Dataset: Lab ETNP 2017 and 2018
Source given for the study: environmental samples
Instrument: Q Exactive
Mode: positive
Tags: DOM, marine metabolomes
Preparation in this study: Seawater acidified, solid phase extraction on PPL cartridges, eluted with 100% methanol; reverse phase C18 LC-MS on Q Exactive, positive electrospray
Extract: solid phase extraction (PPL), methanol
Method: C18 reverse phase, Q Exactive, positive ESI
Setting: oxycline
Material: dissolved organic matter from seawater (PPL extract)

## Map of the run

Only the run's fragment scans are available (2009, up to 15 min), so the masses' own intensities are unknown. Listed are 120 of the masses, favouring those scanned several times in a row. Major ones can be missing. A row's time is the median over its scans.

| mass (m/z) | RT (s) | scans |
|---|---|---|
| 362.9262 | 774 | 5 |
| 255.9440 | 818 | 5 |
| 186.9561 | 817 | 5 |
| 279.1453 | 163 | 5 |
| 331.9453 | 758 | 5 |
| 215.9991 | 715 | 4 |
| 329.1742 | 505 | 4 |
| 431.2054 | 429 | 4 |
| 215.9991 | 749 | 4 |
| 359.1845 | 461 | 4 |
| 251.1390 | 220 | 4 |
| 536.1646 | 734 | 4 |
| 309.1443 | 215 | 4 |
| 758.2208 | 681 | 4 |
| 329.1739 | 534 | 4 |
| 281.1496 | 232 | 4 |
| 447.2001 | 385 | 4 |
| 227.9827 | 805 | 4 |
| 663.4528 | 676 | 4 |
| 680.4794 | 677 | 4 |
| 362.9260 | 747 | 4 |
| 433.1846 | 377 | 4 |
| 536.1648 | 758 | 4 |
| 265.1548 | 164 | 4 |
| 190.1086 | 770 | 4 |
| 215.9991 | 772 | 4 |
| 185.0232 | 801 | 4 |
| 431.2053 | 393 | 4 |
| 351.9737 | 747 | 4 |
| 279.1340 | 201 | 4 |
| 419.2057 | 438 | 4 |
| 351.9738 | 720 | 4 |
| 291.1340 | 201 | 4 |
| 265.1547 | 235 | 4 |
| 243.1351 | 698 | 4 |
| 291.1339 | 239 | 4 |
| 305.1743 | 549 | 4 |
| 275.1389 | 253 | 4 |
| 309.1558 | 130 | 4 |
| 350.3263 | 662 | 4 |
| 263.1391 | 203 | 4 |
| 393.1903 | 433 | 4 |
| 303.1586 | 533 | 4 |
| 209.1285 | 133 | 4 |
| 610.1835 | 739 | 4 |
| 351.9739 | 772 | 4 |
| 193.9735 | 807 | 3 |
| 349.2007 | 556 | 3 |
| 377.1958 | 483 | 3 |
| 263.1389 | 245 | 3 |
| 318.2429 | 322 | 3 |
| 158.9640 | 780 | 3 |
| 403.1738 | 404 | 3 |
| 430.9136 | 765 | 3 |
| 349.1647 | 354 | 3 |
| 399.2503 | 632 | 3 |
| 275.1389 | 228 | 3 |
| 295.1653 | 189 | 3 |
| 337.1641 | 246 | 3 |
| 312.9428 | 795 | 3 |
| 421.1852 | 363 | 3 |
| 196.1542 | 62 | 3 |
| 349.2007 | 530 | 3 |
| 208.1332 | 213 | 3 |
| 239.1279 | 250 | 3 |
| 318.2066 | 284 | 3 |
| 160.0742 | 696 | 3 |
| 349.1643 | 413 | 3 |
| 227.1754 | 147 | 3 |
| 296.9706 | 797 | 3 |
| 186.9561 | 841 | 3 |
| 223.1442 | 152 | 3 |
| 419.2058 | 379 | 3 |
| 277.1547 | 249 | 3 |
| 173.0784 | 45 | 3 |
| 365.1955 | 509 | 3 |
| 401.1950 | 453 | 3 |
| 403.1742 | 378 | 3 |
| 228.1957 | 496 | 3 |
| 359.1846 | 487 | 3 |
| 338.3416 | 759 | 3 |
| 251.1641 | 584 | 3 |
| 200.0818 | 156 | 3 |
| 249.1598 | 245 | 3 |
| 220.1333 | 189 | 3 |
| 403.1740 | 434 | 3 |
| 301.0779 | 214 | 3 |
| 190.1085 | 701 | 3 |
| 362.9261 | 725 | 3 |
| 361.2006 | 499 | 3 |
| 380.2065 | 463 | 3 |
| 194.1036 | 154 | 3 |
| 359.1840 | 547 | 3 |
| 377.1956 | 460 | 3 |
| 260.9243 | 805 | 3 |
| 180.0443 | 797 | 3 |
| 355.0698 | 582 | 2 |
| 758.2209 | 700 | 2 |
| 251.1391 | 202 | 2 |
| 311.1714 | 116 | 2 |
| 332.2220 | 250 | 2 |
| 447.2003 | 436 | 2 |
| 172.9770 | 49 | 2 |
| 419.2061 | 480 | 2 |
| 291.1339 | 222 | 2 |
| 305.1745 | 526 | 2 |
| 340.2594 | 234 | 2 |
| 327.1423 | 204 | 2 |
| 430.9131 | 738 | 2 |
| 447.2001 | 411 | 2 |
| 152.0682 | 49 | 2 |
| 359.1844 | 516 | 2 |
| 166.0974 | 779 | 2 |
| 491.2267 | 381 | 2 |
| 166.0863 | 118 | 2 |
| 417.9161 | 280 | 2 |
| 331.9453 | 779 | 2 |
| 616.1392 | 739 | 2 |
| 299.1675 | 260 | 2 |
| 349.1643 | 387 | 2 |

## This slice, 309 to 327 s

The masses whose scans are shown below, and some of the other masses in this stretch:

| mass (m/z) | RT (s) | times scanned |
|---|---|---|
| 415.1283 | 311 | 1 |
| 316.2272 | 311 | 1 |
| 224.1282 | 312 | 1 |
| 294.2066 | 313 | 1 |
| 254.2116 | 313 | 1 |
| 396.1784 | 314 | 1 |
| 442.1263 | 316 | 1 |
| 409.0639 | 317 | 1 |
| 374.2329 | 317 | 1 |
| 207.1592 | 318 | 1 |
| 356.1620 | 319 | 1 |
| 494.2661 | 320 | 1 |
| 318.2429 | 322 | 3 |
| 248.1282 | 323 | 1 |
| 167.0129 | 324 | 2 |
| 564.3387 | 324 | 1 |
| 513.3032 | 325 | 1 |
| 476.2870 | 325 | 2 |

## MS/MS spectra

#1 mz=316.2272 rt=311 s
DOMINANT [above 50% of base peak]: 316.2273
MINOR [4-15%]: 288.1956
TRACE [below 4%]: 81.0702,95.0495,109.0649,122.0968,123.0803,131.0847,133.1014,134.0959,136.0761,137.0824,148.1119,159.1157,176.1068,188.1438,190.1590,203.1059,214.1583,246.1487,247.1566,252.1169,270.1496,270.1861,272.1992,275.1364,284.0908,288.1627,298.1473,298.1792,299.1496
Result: Ion formula probably C20H30NO2+.
Fragment ions: m/z 81.0702 C6H9+ | m/z 95.0495 C6H7O+ | m/z 109.0649 C7H9O+ | m/z 122.0968 C8H12N+ | m/z 123.0803 C8H11O+ | m/z 131.0847 C10H11+ | m/z 133.1014 C10H13+ | m/z 134.0959 C9H12N+ | m/z 136.0761 C8H10NO+ | m/z 148.1119 C10H14N+ | m/z 176.1068 C11H14NO+ | m/z 188.1438 C13H18N+ | m/z 190.1590 C13H20N+ | m/z 203.1059 C13H15O2+ | m/z 214.1583 C15H20N+ | m/z 246.1487 C15H20NO2+ (loss of C5H10) | m/z 270.1861 C18H24NO+ (loss of C2H6O) | m/z 288.1956 C18H26NO2+ (loss of C2H4) | m/z 316.2273 precursor

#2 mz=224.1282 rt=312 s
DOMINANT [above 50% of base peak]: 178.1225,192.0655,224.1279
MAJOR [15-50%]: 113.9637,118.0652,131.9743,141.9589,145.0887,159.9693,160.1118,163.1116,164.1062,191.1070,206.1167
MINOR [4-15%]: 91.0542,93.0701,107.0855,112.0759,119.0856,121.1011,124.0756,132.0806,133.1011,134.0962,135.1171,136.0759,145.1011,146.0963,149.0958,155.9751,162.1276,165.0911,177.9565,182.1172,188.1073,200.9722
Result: Ion formula probably C12H18NO3+.

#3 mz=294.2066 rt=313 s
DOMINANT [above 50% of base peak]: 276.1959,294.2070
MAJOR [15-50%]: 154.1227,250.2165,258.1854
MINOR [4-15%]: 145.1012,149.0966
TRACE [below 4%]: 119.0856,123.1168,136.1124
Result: Composition C17H28NO3+; not identified further.
Fragment ions: m/z 119.0856 C9H11+ | m/z 123.1168 C9H15+ | m/z 136.1124 C9H14N+ | m/z 145.1012 C11H13+ | m/z 149.0966 C10H13O+ | m/z 154.1227 C9H16NO+ | m/z 250.2165 C16H28NO+ (loss of CO2) | m/z 258.1854 C17H24NO+ (loss of 2 H2O) | m/z 276.1959 C17H26NO2+ (loss of H2O) | m/z 294.2070 precursor

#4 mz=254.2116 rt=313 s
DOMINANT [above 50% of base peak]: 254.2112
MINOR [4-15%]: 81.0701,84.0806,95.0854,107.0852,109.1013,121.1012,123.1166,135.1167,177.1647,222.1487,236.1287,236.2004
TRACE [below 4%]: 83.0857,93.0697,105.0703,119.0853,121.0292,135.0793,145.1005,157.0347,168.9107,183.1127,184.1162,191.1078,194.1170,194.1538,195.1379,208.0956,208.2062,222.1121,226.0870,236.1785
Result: Composition C15H28NO2+; not identified further.
Fragment ions: m/z 81.0701 C6H9+ | m/z 83.0857 C6H11+ | m/z 93.0697 C7H9+ | m/z 95.0854 C7H11+ | m/z 105.0703 C8H9+ | m/z 107.0852 C8H11+ | m/z 109.1013 C8H13+ | m/z 119.0853 C9H11+ | m/z 121.1012 C9H13+ | m/z 123.1166 C9H15+ | m/z 135.1167 C10H15+ | m/z 177.1647 C13H21+ (loss of C2H7NO2) | m/z 194.1538 C12H20NO+ (loss of C3H8O) | m/z 195.1379 C12H19O2+ (loss of C3H9N) | m/z 208.2062 C14H26N+ (loss of CH2O2) | m/z 236.2004 C15H26NO+ (loss of H2O) | m/z 254.2112 precursor

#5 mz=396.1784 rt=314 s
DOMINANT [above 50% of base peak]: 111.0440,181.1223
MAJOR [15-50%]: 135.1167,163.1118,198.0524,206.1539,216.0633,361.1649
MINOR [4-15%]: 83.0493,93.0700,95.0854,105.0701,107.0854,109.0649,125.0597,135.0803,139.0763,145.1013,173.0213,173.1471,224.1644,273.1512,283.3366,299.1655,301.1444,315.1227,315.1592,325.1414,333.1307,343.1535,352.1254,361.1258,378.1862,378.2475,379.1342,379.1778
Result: Tentative formulas, best first: C16H31NO8P+, score 0.55; C21H27NNaO5+, score 0.09. If C16H31NO8P+: assigned ions: 325.1414 C13H26O7P+, 224.1644 C13H22NO2+, 216.0633 C5H15NO6P+, 206.1539 C13H20NO+, 198.0524 C5H13NO5P+, 181.1223 C11H17O2+, 173.0213 C3H10O6P+, 163.1118 C11H15O+, 145.1013 C11H13+, 139.0763 C8H11O2+, 135.1167 C10H15+, 135.0803 C9H11O+, 125.0597 C7H9O2+, 111.0440 C6H7O2+, 109.0649 C7H9O+, 107.0854 C8H11+, 105.0701 C8H9+, 95.0854 C7H11+, 93.0700 C7H9+, 83.0493 C5H7O+.

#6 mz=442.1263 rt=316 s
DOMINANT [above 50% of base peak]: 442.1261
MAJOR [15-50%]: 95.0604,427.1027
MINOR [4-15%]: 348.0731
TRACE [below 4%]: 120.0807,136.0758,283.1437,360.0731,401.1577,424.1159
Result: Low-mass fragments fit 136.0758 C8H10NO+, 95.0604 C5H7N2+.

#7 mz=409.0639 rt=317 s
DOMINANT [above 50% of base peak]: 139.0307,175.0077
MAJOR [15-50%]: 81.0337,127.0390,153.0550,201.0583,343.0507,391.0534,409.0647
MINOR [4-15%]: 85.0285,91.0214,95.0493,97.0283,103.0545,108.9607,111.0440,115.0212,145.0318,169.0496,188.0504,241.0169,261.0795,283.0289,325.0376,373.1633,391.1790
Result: Formula C14H10F2N8O3S ([M+H]+), rings plus double bonds: 13. No structure assigned.
Fragment ions: m/z 85.0285 C4H5O2+ | m/z 91.0214 C3H7OS+ | m/z 95.0493 C6H7O+ | m/z 97.0283 C5H5O2+ | m/z 111.0440 C6H7O2+ | m/z 115.0212 C5H7OS+ | m/z 201.0583 C7H7F2N4O+ | m/z 391.0534 C14H9F2N8O2S+ (loss of H2O) | m/z 409.0647 precursor

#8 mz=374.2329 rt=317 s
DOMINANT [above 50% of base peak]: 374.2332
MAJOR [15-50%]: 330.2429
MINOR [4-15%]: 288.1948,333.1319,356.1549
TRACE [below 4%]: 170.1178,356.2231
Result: Ion C22H32NO4+; neutral C22H31NO4, RDBE 8; structure open.
Fragment ions: m/z 170.1178 C9H16NO2+ | m/z 288.1948 C18H26NO2+ (loss of C4H6O2) | m/z 330.2429 C21H32NO2+ (loss of CO2) | m/z 356.2231 C22H30NO3+ (loss of H2O) | m/z 374.2332 precursor

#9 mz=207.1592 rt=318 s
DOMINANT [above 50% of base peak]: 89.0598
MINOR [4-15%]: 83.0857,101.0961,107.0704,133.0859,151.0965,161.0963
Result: [M+H]+ of C10H22O4: Triethylene glycol monobutyl ether, CCCCOCCOCCOCCO. Likely class: Organooxygen compounds.
Possible structures for C10H22O4 [M+H]+ (probability): Triethylene glycol monobutyl ether, CCCCOCCOCCOCCO: 0.97 | not listed: 0.03
Fragment ions: m/z 83.0857 C6H11+ | m/z 89.0598 C4H9O2+ | m/z 101.0961 C6H13O+ | m/z 107.0704 C4H11O3+ | m/z 133.0859 C6H13O3+ (loss of C4H10O) | m/z 151.0965 C6H15O4+ (loss of C4H8)

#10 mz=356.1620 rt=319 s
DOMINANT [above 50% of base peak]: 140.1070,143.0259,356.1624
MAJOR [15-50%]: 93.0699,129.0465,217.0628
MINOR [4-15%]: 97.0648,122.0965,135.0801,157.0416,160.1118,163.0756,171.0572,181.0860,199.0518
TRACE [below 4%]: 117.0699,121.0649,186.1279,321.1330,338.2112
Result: Reads as calcium adduct ion (CaC15H28N2O5+).

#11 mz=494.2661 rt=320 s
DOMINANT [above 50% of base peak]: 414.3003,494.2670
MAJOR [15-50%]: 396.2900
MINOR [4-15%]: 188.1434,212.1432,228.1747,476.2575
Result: Precursor loses HPO3 to 414.3003, H3PO4 to 396.2900. Tentative formulas, best first: C26H41NO6P+, score 0.90. Top candidate: [M+H]+ of C26H40NO6P. If C26H41NO6P+: assigned product ions: 476.2575 C26H39NO5P+, 414.3003 C26H40NO3+, 396.2900 C26H38NO2+, 228.1747 C16H22N+, 212.1432 C15H18N+, 188.1434 C13H18N+.

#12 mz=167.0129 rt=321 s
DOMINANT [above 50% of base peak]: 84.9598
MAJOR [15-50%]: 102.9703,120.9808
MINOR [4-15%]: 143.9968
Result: Reads as inorganic or metal-containing ion.

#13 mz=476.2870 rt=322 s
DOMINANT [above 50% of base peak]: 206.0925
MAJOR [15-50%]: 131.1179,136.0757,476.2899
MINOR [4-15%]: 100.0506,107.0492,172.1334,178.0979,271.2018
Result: Low-mass fragments fit 172.1334 C9H18NO2+, 136.0757 C8H10NO+, 131.1179 C6H15N2O+, 100.0506 C3H6N3O+. Tentative formulas, best first: C24H38N5O5+, score 0.19.

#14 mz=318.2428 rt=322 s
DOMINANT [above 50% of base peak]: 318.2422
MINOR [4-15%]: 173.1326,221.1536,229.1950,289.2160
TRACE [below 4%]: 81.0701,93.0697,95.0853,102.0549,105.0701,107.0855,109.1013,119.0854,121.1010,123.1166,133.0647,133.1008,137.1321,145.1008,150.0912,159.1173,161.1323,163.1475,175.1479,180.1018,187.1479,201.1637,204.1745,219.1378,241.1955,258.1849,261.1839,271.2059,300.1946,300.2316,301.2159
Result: C20H32NO2+; most likely C20H31NO2 as [M+H]+. No structure assigned.
Fragment ions: m/z 81.0701 C6H9+ | m/z 93.0697 C7H9+ | m/z 95.0853 C7H11+ | m/z 102.0549 C4H8NO2+ | m/z 105.0701 C8H9+ | m/z 107.0855 C8H11+ | m/z 109.1013 C8H13+ | m/z 119.0854 C9H11+ | m/z 121.1010 C9H13+ | m/z 123.1166 C9H15+ | m/z 133.0647 C9H9O+ | m/z 133.1008 C10H13+ | m/z 137.1321 C10H17+ | m/z 145.1008 C11H13+ | m/z 150.0912 C9H12NO+ | m/z 159.1173 C12H15+ | m/z 161.1323 C12H17+ | m/z 163.1475 C12H19+ | m/z 173.1326 C13H17+ | m/z 175.1479 C13H19+ | m/z 180.1018 C10H14NO2+ | m/z 187.1479 C14H19+ | m/z 201.1637 C15H21+ | m/z 204.1745 C14H22N+ | m/z 219.1378 C14H19O2+ (loss of C6H13N) | m/z 221.1536 C14H21O2+ (loss of C6H11N) | m/z 229.1950 C17H25+ (loss of C3H7NO2) | m/z 241.1955 C18H25+ (loss of C2H7NO2) | m/z 258.1849 C17H24NO+ (loss of C3H8O) | m/z 261.1839 C17H25O2+ (loss of C3H7N) | m/z 271.2059 C19H27O+ (loss of CH5NO) | m/z 289.2160 C19H29O2+ (loss of CH3N) | m/z 300.2316 C20H30NO+ (loss of H2O) | m/z 301.2159 C20H29O2+ (loss of NH3) | m/z 318.2422 precursor

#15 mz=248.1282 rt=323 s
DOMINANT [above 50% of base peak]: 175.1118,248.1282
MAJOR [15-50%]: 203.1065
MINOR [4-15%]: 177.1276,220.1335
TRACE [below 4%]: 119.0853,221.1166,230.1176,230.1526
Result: C14H18NO3+; most likely C14H17NO3 as [M+H]+. No structure assigned.
Fragment ions: m/z 119.0853 C9H11+ | m/z 175.1118 C12H15O+ (loss of C2H3NO2) | m/z 177.1276 C12H17O+ (loss of C2HNO2) | m/z 203.1065 C13H15O2+ (loss of CH3NO) | m/z 220.1335 C13H18NO2+ (loss of CO) | m/z 221.1166 C13H17O3+ (loss of HCN) | m/z 230.1176 C14H16NO2+ (loss of H2O) | m/z 248.1282 precursor

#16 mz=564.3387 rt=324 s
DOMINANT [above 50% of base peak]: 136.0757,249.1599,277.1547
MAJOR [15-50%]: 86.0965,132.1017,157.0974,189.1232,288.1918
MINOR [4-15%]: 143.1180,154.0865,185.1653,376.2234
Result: C28H46N5O7+; most likely C28H45N5O7 as [M+H]+. No structure assigned.
Fragment ions: m/z 86.0965 C5H12N+ | m/z 132.1017 C6H14NO2+ | m/z 136.0757 C8H10NO+ | m/z 143.1180 C7H15N2O+ | m/z 154.0865 C8H12NO2+ | m/z 157.0974 C7H13N2O2+ | m/z 185.1653 C10H21N2O+ | m/z 189.1232 C8H17N2O3+ | m/z 249.1599 C14H21N2O2+ | m/z 277.1547 C15H21N2O3+ | m/z 288.1918 C13H26N3O4+ | m/z 376.2234 C20H30N3O4+

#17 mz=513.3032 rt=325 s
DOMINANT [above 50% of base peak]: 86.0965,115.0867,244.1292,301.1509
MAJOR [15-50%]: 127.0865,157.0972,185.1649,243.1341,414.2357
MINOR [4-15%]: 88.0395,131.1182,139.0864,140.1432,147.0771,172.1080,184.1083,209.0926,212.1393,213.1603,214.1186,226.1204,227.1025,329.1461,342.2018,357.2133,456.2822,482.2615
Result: Ion formula probably C23H41N6O7+.
Fragment ions: m/z 86.0965 C5H12N+ | m/z 88.0395 C3H6NO2+ | m/z 115.0867 C5H11N2O+ | m/z 127.0865 C6H11N2O+ | m/z 131.1182 C6H15N2O+ | m/z 139.0864 C7H11N2O+ | m/z 140.1432 C9H18N+ | m/z 147.0771 C5H11N2O3+ | m/z 157.0972 C7H13N2O2+ | m/z 172.1080 C7H14N3O2+ | m/z 184.1083 C8H14N3O2+ | m/z 185.1649 C10H21N2O+ | m/z 209.0926 C10H13N2O3+ | m/z 212.1393 C10H18N3O2+ | m/z 213.1603 C11H21N2O2+ | m/z 214.1186 C9H16N3O3+ | m/z 227.1025 C10H15N2O4+ | m/z 243.1341 C11H19N2O4+ | m/z 244.1292 C10H18N3O4+ | m/z 301.1509 C12H21N4O5+ | m/z 329.1461 C13H21N4O6+ | m/z 342.2018 C16H28N3O5+ | m/z 357.2133 C16H29N4O5+ | m/z 414.2357 C18H32N5O6+ (loss of C5H9NO) | m/z 456.2822 C21H38N5O6+ (loss of C2H3NO) | m/z 482.2615 C22H36N5O7+ (loss of CH5N)

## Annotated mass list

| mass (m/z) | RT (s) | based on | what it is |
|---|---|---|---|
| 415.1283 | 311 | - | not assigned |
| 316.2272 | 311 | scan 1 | tentatively C20H30NO2+ |
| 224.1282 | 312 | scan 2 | tentatively C12H18NO3+ |
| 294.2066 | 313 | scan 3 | C17H28NO3+ |
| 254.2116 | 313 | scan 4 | C15H28NO2+ |
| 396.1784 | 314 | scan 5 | not assigned |
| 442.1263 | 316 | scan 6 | not assigned |
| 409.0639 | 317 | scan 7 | probably C14H10F2N8O3S [M+H]+ |
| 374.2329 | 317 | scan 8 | C22H32NO4+ |
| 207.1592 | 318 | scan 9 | Triethylene glycol monobutyl ether, C10H22O4 [M+H]+, usually a lab contaminant |
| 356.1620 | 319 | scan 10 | probably a calcium adduct ion |
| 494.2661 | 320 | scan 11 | not assigned |
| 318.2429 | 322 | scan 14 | probably C20H31NO2 [M+H]+ |
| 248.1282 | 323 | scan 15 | probably C14H17NO3 [M+H]+ |
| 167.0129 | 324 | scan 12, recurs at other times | probably an inorganic or metal-containing ion (perhaps background, or a peak's tail) |
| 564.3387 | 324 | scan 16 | probably C28H45N5O7 [M+H]+ |
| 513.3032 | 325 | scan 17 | tentatively C23H41N6O7+ |
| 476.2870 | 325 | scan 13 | not assigned |